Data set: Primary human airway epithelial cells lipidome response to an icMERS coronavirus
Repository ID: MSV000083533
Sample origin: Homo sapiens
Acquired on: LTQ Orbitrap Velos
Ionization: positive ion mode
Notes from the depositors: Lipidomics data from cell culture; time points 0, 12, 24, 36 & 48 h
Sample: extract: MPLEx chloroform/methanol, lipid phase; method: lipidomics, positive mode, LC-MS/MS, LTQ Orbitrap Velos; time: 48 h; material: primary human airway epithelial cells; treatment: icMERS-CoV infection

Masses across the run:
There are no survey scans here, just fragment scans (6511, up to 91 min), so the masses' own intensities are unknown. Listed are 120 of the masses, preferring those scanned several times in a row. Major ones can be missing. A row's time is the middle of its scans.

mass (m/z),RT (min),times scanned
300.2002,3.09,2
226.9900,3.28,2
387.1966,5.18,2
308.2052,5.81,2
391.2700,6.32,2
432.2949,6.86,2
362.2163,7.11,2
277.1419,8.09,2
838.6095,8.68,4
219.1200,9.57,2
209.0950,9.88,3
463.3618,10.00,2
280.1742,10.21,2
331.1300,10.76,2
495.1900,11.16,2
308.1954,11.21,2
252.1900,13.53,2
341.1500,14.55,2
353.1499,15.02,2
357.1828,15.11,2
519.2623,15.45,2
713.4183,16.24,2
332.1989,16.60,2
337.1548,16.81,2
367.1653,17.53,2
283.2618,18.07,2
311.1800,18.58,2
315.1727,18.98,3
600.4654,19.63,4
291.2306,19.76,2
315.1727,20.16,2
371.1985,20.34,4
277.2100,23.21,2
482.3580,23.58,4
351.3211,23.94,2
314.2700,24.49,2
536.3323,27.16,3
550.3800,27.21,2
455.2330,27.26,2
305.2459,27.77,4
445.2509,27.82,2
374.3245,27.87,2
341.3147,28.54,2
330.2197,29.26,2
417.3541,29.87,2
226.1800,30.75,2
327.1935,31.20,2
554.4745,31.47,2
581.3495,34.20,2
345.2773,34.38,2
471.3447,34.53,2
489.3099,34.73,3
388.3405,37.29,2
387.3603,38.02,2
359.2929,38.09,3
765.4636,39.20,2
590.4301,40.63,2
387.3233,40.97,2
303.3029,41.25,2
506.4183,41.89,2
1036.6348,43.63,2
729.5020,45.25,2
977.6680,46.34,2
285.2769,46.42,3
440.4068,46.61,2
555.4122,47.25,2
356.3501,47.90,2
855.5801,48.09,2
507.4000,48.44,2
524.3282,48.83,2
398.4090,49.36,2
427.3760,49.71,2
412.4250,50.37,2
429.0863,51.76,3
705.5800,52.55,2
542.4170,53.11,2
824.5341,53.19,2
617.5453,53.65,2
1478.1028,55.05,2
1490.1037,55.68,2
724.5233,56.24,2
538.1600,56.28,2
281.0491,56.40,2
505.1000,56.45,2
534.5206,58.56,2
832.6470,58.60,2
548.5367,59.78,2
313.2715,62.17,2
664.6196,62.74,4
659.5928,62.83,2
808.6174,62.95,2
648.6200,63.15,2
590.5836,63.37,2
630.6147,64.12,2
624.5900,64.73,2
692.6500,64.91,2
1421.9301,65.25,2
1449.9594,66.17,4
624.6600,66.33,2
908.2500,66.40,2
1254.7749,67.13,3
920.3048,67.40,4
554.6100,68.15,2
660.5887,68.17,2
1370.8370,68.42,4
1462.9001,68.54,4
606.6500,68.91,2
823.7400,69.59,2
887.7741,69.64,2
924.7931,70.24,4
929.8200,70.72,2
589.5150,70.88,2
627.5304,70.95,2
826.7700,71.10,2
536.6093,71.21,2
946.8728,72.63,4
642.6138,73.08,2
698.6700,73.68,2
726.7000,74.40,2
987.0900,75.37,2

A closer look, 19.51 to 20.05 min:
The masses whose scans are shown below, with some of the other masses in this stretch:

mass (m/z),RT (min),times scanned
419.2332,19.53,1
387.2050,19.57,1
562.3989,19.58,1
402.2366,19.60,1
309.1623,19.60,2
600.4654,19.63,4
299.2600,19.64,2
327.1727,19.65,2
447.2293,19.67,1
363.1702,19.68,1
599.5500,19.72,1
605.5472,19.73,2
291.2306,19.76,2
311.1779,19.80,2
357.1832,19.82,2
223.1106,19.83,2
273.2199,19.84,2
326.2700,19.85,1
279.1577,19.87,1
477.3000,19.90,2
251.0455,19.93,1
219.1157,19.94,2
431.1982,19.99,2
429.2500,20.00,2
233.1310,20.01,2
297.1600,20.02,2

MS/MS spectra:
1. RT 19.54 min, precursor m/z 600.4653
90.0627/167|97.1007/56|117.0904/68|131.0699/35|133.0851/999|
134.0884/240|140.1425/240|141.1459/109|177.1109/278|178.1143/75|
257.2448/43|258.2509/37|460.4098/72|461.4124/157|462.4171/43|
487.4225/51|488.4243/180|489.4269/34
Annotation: Assigned product ions: 177.1109 C8H17O4+, 133.0851 C6H13O3+. The ion is C30H66NO10+. (p = 0.96)

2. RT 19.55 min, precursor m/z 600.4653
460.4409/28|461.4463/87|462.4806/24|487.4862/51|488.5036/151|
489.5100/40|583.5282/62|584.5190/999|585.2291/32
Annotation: The ion is C30H66NO10+. A better scan would help confirm this. Some main peaks are unassigned, so the spectrum may be mixed.

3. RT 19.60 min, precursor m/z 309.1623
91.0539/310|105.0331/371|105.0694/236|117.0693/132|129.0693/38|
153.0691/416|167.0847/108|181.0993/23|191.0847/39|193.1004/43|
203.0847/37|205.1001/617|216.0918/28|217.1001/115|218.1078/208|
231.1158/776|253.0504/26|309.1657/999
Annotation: Fragments: 231.1158 C18H15+, 205.1001 C16H13+, 153.0691 C12H9+. The ion is C24H21+. (p = 1.00)

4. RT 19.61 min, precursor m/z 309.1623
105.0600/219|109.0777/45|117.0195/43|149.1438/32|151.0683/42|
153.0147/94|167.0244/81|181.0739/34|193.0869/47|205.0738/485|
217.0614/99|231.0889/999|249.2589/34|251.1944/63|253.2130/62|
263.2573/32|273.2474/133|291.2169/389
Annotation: The ion is C24H21+. A better scan would help confirm this. Some main peaks are unassigned, so the spectrum may be mixed.

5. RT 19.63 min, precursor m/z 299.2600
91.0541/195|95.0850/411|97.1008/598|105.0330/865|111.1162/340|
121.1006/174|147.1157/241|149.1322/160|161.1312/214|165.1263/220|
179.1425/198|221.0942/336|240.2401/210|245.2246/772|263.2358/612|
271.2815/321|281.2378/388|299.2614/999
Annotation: Small ions: 97.1008 C7H13+, 95.0850 C7H11+, 91.0541 C7H7+. Often a marker: 91.0541 (benzyl or tropylium); isomers are possible.

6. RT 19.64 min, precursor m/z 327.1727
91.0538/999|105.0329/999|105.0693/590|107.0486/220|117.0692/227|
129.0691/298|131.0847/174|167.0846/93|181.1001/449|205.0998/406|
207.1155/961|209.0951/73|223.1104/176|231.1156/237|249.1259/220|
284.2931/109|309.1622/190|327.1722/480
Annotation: Assigned ions: 207.1155 C16H15+, 105.0329 C7H5O+, 91.0538 C7H7+. The ion is C24H23O+. (p = 0.93)

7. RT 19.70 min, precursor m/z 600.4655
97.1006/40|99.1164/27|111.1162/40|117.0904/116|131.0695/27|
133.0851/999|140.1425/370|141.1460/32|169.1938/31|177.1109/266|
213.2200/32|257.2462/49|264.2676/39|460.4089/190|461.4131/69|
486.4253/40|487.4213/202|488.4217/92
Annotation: Assigned ions: 257.2462 C16H33O2+, 177.1109 C8H17O4+, 133.0851 C6H13O3+, 117.0904 C6H13O2+. The ion is C30H66NO10+. (p = 0.96)

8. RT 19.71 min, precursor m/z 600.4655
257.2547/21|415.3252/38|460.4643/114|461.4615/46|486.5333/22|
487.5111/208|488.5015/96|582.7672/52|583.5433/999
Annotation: The ion is C30H66NO10+. A better scan would help confirm this. Some main peaks are unassigned, so the spectrum may be mixed.

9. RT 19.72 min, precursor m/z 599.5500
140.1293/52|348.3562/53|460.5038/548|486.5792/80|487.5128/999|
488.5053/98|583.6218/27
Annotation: Likely inorganic or metal-containing ion. (p = 0.80)

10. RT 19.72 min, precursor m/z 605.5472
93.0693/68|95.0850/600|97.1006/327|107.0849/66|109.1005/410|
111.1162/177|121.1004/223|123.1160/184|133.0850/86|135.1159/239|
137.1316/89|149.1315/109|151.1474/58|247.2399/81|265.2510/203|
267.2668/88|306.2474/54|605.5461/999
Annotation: Fragment formulas: 135.1159 C10H15+, 109.1005 C8H13+, 97.1006 C7H13+, 95.0850 C7H11+. The ion is C39H73O4+. (p = 1.00)

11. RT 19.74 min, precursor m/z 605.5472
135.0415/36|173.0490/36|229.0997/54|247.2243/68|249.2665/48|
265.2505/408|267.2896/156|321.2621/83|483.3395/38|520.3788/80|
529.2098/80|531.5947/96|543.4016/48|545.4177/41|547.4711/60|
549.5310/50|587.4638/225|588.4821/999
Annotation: Assigned ions: 547.4711 C35H63O4+, 265.2505 C18H33O+, 247.2243 C14H31O3+. Ion formula probably C39H73O4+.

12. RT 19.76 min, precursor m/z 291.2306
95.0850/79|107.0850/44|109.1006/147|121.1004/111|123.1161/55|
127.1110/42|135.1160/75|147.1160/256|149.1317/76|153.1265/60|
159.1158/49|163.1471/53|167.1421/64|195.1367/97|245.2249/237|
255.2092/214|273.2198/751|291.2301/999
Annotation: Fragment formulas: 273.2198 C19H29O+, 255.2092 C19H27+, 245.2249 C18H29+, 147.1160 C11H15+, 121.1004 C9H13+, 109.1006 C8H13+. Likely formula C19H30O2 ([M+H]+, ion C19H31O2+). (p = 0.98)

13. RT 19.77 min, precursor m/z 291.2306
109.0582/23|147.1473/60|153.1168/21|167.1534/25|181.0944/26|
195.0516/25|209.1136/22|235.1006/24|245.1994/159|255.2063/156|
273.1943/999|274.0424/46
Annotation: The ion is C19H31O2+. A better scan would help confirm this. Some main peaks are unassigned, so the spectrum may be mixed.

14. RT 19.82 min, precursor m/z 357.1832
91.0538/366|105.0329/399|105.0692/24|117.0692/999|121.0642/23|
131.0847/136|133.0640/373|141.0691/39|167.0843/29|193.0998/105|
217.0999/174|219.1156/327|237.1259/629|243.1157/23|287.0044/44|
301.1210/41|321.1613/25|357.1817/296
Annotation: Peaks explained: 237.1259 C17H17O+, 219.1156 C17H15+, 133.0640 C9H9O+, 117.0692 C9H9+, 105.0329 C7H5O+, 91.0538 C7H7+. The ion is C25H25O2+. (p = 0.95)

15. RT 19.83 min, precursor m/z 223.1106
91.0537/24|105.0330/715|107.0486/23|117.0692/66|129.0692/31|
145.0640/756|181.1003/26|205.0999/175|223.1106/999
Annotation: Likely formula C16H14O ([M+H]+, ion C16H15O+). (p = 0.88)

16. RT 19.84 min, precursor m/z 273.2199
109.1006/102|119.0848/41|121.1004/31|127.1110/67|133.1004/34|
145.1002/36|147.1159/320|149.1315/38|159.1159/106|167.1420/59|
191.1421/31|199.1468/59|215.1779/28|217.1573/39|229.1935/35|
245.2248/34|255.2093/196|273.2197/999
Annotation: Comes out with scan 12, and together they fit one molecule, C19H30O2, as [M+H]+ there and [M+H-H2O]+ here. That would make the ion C19H29O+.

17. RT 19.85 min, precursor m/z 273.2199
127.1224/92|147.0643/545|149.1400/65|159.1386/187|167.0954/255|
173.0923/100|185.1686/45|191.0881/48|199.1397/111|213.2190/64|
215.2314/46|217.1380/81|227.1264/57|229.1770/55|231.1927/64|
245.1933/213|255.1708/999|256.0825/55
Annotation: Elutes with scan 12, and together they fit one molecule, C19H30O2, as [M+H]+ there and [M+H-H2O]+ here. The ion is then C19H29O+.

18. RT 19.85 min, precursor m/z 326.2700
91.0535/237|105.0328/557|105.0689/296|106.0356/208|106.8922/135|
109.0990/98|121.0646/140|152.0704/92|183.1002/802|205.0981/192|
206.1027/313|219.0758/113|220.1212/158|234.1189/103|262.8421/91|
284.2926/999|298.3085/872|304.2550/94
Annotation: Small ions: 121.0646 C8H9O+, 105.0689 C8H9+, 91.0535 C7H7+. Often a marker: 91.0535 (benzyl or tropylium); isomers are possible.

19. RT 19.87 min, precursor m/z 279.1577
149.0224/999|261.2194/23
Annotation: Likely formula C16H22O4 ([M+H]+, ion C16H23O4+). (p = 0.99)

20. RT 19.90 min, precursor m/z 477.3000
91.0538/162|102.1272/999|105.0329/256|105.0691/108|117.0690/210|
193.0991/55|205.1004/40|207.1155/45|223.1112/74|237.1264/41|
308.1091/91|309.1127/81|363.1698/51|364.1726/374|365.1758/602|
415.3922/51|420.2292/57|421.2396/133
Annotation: Small ions: 117.0690 C9H9+, 105.0691 C8H9+, 102.1272 C6H16N+, 91.0538 C7H7+. Often a marker: 91.0538 (benzyl or tropylium); isomers are possible.

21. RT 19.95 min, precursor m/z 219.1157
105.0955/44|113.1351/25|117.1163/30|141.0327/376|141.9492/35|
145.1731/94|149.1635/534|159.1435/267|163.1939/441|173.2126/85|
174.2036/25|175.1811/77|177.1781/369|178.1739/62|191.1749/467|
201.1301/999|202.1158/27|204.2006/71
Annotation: Ion formula probably C17H15+. Another ion of the same compound would help confirm this. Some main peaks are unassigned, so the spectrum may be mixed.

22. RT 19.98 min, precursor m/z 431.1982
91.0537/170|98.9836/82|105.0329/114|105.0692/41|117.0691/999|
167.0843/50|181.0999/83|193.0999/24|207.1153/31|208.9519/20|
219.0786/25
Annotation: Formula candidates: C31H27O2+, score 0.59. Under C31H27O2+: fragment formulas: 117.0691 C9H9+, 105.0329 C7H5O+, 91.0537 C7H7+.

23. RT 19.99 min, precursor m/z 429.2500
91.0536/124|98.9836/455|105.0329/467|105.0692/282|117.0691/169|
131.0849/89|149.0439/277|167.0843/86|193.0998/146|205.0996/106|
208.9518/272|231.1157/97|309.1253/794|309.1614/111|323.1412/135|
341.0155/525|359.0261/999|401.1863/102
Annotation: Reads as magnesium adduct ion (MgC15H39N3O9+). (p = 0.89)

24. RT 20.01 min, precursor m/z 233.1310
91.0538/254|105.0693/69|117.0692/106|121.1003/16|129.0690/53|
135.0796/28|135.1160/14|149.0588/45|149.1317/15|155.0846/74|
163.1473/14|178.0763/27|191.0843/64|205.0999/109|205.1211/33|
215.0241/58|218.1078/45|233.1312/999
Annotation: Peaks explained: 205.0999 C16H13+, 91.0538 C7H7+. The ion is C18H17+. (p = 1.00)

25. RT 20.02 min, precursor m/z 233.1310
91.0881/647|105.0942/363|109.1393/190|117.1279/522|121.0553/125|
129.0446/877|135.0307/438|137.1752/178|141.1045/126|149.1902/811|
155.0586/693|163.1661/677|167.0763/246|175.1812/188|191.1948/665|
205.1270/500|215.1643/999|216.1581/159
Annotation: The ion is C18H17+. A better scan would help confirm this. Some main peaks are unassigned, so the spectrum may be mixed.

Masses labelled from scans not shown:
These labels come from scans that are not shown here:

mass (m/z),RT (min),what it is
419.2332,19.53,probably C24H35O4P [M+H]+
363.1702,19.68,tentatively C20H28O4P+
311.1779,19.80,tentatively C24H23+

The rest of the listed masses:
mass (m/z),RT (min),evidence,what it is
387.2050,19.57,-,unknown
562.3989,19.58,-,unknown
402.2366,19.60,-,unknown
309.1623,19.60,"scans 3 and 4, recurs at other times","C24H21+ (perhaps background, or a peak's tail)"
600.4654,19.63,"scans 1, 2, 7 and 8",C30H66NO10+
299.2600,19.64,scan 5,unknown
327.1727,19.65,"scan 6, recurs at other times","C24H23O+ (perhaps background, or a peak's tail)"
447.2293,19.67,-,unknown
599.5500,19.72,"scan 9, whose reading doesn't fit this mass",unknown
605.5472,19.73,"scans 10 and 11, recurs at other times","C39H73O4+ (perhaps background, or a peak's tail)"
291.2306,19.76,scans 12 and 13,probably C19H30O2 [M+H]+
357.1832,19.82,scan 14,C25H25O2+
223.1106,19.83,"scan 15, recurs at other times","probably C16H14O [M+H]+ (perhaps background, or a peak's tail)"
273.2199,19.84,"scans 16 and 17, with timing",probably [M+H-H2O]+ of the molecule that gives 291.2306 (C19H30O2)
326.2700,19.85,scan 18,unknown
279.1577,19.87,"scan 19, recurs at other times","probably C16H22O4 [M+H]+ (perhaps background, or a peak's tail)"
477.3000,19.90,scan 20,unknown
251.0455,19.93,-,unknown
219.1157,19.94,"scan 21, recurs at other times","tentatively C17H15+ (the spectrum may be mixed) (perhaps background, or a peak's tail)"
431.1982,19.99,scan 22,unknown
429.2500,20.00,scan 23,probably a magnesium adduct ion
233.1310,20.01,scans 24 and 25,C18H17+
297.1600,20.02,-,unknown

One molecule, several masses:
- At 19.76 min, 2 masses probably come from one molecule, C19H30O2: 291.2306 [M+H]+ and 273.2199 [M+H-H2O]+.